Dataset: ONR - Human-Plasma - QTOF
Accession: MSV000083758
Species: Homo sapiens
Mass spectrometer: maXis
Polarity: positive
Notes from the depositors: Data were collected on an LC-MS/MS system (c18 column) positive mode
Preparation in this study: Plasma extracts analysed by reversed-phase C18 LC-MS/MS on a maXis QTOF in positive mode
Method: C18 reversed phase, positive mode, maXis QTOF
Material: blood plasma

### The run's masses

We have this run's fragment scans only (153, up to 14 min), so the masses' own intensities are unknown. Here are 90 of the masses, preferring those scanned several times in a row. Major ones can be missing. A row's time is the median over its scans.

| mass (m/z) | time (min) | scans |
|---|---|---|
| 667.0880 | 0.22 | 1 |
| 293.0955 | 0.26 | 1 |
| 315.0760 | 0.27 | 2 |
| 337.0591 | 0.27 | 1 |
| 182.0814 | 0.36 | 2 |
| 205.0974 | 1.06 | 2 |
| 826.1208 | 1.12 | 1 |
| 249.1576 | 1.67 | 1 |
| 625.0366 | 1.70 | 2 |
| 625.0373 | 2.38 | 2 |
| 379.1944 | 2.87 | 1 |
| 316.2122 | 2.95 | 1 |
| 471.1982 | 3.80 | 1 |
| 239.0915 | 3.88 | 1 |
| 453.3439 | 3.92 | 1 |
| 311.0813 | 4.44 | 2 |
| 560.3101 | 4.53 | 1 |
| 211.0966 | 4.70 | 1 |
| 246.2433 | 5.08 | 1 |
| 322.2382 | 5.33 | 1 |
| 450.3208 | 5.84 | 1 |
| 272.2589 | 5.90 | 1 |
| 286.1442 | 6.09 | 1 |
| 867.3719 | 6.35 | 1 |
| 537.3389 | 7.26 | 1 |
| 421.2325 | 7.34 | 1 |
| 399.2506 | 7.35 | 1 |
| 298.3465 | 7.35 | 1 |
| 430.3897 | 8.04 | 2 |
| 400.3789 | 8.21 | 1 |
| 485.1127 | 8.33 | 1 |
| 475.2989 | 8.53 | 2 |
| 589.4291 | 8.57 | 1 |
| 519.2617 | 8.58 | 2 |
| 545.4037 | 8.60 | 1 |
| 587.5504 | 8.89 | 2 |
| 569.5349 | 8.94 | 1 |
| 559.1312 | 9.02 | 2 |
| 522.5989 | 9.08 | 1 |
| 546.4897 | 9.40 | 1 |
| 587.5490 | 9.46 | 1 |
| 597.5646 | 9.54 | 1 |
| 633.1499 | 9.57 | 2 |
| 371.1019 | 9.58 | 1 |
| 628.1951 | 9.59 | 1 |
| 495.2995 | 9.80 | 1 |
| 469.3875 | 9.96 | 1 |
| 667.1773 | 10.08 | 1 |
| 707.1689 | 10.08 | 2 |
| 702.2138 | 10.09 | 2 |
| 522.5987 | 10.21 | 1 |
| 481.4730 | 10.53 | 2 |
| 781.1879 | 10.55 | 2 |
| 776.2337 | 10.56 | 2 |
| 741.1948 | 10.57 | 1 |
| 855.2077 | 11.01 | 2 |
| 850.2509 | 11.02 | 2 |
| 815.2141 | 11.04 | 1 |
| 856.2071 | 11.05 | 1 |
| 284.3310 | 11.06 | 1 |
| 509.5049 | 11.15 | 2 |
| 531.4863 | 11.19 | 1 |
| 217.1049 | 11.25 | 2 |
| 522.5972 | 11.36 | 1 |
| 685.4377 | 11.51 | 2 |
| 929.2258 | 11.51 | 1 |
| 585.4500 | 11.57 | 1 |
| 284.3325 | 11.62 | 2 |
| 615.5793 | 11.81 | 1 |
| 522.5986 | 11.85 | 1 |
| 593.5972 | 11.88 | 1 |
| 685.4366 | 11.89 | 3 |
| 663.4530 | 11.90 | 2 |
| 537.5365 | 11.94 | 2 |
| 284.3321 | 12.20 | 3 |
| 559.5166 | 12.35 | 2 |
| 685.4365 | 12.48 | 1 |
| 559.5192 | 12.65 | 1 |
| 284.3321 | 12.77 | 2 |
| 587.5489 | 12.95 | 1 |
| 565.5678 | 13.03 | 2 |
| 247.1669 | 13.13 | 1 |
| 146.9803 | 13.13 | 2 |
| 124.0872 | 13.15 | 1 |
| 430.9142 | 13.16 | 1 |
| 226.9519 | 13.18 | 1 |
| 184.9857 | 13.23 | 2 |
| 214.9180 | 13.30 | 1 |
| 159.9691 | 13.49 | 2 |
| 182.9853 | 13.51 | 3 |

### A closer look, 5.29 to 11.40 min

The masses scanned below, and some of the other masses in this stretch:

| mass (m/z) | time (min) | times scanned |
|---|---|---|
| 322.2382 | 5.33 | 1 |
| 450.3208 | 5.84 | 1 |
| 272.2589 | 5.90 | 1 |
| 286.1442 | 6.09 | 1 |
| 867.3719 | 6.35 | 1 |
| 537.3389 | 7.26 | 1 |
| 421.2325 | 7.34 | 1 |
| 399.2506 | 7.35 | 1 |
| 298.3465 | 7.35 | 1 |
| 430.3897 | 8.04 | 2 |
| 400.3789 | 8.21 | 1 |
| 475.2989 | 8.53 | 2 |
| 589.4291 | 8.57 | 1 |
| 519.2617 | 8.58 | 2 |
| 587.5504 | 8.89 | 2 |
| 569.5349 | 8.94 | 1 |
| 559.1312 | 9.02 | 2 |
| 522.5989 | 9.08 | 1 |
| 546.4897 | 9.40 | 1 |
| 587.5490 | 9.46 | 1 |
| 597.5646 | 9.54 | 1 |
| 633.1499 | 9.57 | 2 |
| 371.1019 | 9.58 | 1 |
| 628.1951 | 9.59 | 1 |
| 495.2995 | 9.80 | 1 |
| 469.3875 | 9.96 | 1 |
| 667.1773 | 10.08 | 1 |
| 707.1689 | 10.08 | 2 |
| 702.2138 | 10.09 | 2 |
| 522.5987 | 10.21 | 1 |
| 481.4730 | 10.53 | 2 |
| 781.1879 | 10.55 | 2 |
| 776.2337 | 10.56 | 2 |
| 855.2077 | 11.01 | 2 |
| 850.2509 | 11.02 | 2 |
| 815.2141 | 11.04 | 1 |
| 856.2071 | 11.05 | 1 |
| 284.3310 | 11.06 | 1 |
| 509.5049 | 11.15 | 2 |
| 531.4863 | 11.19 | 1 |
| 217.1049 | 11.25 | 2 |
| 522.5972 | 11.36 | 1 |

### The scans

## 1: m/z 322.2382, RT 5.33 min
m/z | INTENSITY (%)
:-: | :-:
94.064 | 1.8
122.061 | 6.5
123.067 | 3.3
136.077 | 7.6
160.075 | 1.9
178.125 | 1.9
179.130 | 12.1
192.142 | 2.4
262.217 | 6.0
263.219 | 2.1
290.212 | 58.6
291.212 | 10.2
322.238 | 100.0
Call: Tentatively methyl 12-(5-hydroxy-6-methyl-2-pyridinyl)dodecanoate, COC(=O)CCCCCCCCCCCc1ccc(O)c(C)n1 or a related isomer (C19H31NO3, [M+H]+). Estimated probability 0.51.
Chance of each structure for C19H31NO3 [M+H]+: methyl 12-(5-hydroxy-6-methyl-2-pyridinyl)dodecanoate, COC(=O)CCCCCCCCCCCc1ccc(O)c(C)n1 27% | other 73%
Annotated peaks: 179.130 C11H17NO+• | 262.217 C17H28NO+ (C2H4O2 lost) | 290.212 C18H28NO2+ (CH4O lost) | 322.238 C19H32NO3+ precursor

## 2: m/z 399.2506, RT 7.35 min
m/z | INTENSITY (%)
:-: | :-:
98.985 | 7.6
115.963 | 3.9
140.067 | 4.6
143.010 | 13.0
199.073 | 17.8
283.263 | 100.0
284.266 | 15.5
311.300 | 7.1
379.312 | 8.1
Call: Best ion formula, uncertain: C18H40O7P+. Some main peaks are unassigned, so the spectrum may be mixed.

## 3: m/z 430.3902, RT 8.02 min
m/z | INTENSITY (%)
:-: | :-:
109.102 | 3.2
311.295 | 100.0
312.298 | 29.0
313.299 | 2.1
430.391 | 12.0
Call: Tentatively bis(2-hydroxyethyl)-methyl-(2-octadecanoyloxyethyl)azanium, CCCCCCCCCCCCCCCCCC(=O)OCC[N+](C)(CCO)CCO or a related isomer (C25H52NO4, [M]+). Estimated probability 0.62.
Annotated peaks: 311.295 C20H39O2+ | 430.391 C25H52NO4+ precursor

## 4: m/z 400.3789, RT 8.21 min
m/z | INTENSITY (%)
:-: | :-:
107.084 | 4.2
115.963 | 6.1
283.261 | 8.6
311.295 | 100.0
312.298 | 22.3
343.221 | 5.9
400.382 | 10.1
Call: The ion is C24H50NO3+. A better scan would help confirm this. Estimated probability 0.97.
Chance of each structure for C24H50NO3 [M]+: 2-hydroxyethyl-dimethyl-(2-octadecanoyloxyethyl)azanium, CCCCCCCCCCCCCCCCCC(=O)OCC[N+](C)(C)CCO 42% | other 58%
Annotated peaks: 311.295 C20H39O2+ (C4H11NO lost) | 400.382 C24H50NO3+ precursor

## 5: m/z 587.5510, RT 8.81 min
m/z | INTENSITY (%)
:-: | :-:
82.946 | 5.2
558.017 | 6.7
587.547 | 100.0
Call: The ion is C36H72N2NaO2+. Another ion of the same compound would help confirm this.

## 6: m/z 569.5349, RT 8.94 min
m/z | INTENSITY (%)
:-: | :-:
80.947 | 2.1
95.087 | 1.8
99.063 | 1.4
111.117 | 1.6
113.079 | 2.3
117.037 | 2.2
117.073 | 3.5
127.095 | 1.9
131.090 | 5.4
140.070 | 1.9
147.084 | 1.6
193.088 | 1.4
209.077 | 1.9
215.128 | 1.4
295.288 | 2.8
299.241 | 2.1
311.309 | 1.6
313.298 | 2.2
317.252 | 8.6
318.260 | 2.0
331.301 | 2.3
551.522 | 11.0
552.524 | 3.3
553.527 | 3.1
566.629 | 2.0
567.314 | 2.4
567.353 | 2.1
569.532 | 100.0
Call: Precursor loses H2O to 551.522. Low-mass fragments fit 111.117 C8H15+.

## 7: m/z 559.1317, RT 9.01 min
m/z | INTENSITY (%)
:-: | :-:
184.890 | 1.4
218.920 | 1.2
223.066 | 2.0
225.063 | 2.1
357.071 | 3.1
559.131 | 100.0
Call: Likely siloxane background ion. A better scan would help confirm this. Estimated probability 0.93.

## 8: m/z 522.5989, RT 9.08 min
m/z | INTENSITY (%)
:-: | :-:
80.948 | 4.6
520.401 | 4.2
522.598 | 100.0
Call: Best ion formula, uncertain: C36H76N+. A better scan would help confirm this.

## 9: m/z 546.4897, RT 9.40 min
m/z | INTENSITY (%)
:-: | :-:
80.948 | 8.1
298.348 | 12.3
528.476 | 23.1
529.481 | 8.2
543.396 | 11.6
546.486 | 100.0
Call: Best ion formula, uncertain: C35H64NO3+. A better scan would help confirm this. Estimated probability 0.87.
Annotated peaks: 298.348 C20H44N+ | 528.476 C35H62NO2+ (H2O lost) | 546.486 C35H64NO3+ precursor

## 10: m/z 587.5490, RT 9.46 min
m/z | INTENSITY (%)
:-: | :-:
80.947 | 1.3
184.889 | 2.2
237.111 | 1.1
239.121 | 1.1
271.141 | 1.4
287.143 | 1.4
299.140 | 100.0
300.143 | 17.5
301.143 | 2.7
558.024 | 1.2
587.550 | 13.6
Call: The ion is C36H72N2NaO2+. Another ion of the same compound would help confirm this.

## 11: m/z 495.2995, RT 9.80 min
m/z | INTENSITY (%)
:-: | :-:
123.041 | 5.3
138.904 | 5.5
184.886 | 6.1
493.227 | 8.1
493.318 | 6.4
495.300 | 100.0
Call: Best ion formula, uncertain: C33H39N2O2+. A better scan would help confirm this.

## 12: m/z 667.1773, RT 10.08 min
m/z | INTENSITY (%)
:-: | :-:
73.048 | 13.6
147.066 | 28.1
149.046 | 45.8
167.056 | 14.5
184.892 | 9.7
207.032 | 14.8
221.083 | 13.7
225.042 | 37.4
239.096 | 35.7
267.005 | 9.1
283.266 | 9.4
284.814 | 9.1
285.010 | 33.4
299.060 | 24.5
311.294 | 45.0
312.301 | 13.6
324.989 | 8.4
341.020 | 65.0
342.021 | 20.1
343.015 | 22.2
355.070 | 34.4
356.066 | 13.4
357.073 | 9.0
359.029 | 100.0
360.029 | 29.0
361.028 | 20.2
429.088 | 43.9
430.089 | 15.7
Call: Likely siloxane background ion. Estimated probability 0.95.

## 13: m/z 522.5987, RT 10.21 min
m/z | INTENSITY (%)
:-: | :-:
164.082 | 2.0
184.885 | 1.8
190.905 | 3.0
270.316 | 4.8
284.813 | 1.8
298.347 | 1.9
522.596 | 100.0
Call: Best ion formula, uncertain: C36H76N+.

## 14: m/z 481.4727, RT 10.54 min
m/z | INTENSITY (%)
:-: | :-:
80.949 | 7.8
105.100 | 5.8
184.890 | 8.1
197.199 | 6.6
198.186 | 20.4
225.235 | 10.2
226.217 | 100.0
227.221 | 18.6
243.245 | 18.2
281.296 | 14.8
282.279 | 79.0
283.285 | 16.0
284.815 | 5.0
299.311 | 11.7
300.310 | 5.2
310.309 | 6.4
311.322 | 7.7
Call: Tentative formulas, best first: C30H61N2O2+ 0.38.

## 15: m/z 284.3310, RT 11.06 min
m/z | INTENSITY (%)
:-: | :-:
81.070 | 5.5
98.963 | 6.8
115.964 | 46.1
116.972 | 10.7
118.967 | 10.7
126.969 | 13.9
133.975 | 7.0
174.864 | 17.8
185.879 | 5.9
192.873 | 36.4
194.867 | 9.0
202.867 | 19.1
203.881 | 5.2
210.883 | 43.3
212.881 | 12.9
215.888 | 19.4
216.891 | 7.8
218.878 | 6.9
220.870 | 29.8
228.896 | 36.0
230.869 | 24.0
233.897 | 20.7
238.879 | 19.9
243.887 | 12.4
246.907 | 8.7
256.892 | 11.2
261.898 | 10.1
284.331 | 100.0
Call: Best ion formula, uncertain: C19H42N+. This spectrum alone may not be enough to confirm it. Some main peaks are unassigned, so the spectrum may be mixed.

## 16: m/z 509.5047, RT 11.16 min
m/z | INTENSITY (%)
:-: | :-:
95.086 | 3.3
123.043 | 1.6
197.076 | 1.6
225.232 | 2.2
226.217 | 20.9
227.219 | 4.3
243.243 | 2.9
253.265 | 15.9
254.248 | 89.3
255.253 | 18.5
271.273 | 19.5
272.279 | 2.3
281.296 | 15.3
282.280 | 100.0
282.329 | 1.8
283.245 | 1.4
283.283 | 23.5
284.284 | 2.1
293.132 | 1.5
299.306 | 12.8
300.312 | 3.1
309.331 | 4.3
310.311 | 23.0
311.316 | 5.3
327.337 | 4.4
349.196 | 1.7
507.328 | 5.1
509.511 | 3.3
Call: Tentatively N-[2-(tetradecanoylamino)ethyl]hexadecanamide, CCCCCCCCCCCCCCCC(=O)NCCNC(=O)CCCCCCCCCCCCC or a related isomer (C32H64N2O2, [M+H]+). Estimated probability 0.50. Class: Fatty Acyls.
Annotated peaks: 226.217 C14H28NO+ | 254.248 C16H32NO+ | 271.273 C16H35N2O+ | 281.296 C18H37N2+ | 282.280 C18H36NO+ | 299.306 C18H39N2O+ | 310.311 C20H40NO+ | 327.337 C20H43N2O+

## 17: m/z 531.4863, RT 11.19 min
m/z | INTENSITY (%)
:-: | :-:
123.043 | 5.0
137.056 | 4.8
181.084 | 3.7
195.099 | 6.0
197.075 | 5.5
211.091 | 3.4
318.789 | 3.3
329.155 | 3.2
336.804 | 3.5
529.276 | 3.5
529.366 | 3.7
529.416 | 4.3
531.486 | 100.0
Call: Comes out with scan 16, and together they fit one molecule, C32H64N2O2, as [M+H]+ there and [M+Na]+ here. So this ion is probably C32H64N2NaO2+.

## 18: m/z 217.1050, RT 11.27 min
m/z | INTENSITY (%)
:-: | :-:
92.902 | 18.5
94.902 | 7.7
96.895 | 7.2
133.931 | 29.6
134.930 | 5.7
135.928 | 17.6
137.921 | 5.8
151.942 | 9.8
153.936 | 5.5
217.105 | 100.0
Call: Likely inorganic or metal-containing ion. Estimated probability 0.80.

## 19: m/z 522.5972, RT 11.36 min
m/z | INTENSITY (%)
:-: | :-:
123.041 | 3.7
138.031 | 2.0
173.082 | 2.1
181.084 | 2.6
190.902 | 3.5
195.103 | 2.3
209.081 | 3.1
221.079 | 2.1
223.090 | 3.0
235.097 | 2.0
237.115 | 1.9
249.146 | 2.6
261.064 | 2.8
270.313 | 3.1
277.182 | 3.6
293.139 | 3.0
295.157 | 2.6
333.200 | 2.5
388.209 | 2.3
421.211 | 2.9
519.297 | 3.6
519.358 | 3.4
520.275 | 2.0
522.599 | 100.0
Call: Best ion formula, uncertain: C36H76N+.

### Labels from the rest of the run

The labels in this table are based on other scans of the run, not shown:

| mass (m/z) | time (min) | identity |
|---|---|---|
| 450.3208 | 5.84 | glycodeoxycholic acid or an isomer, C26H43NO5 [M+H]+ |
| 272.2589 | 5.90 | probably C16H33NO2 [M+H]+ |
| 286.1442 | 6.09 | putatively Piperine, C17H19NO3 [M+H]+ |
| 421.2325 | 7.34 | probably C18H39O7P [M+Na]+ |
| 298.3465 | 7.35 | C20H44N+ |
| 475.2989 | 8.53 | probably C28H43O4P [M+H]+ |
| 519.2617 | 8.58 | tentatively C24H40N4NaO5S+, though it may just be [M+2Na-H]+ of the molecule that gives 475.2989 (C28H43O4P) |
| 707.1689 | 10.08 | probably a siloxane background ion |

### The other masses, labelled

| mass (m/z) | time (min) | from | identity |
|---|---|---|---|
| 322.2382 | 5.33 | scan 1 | tentatively methyl 12-(5-hydroxy-6-methyl-2-pyridinyl)dodecanoate or an isomer, C19H31NO3 [M+H]+ |
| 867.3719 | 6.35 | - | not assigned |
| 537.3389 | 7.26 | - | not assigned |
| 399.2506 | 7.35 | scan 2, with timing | probably [M+H]+ of the molecule that gives 421.2325 (C18H39O7P) |
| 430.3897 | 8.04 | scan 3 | tentatively bis(2-hydroxyethyl)-methyl-(2-octadecanoyloxyethyl)azanium or an isomer, C25H52NO4 [M]+, usually a lab contaminant |
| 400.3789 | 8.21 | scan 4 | probably C24H50NO3+ |
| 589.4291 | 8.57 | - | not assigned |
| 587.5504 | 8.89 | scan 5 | probably C36H72N2NaO2+ |
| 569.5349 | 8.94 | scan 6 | not assigned |
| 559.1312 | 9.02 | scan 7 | probably a siloxane background ion |
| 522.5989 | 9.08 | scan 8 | tentatively C36H76N+ |
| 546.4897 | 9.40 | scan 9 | tentatively C35H64NO3+ |
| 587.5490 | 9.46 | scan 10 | probably C36H72N2NaO2+ |
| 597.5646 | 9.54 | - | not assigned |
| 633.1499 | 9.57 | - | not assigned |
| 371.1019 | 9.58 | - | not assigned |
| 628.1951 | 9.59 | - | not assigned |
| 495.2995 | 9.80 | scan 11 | tentatively C33H39N2O2+ |
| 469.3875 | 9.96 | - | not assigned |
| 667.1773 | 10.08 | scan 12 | probably a siloxane background ion |
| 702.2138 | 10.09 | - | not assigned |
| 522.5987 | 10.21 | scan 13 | tentatively C36H76N+ |
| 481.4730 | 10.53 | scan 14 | not assigned |
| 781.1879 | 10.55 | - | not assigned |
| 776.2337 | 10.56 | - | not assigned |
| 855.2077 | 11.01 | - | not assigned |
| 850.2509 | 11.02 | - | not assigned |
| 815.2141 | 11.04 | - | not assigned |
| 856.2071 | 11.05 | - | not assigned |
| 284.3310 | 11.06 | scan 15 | tentatively C19H42N+ (the spectrum may be mixed) |
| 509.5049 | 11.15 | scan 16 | tentatively N-[2-(tetradecanoylamino)ethyl]hexadecanamide or an isomer, C32H64N2O2 [M+H]+, usually a lab contaminant |
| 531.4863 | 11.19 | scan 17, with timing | probably [M+Na]+ of the molecule that gives 509.5049 (C32H64N2O2), usually a lab contaminant |
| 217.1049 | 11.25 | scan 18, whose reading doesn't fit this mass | not assigned |
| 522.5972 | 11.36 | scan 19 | tentatively C36H76N+ |

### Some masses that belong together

- At 7.34 min, 2 masses probably come from one molecule, C18H39O7P: 421.2325 [M+Na]+ and 399.2506 [M+H]+.
- At 11.15 min, 2 masses probably come from one molecule, tentatively N-[2-(tetradecanoylamino)ethyl]hexadecanamide or an isomer (C32H64N2O2), usually a lab contaminant: 509.5049 [M+H]+ and 531.4863 [M+Na]+.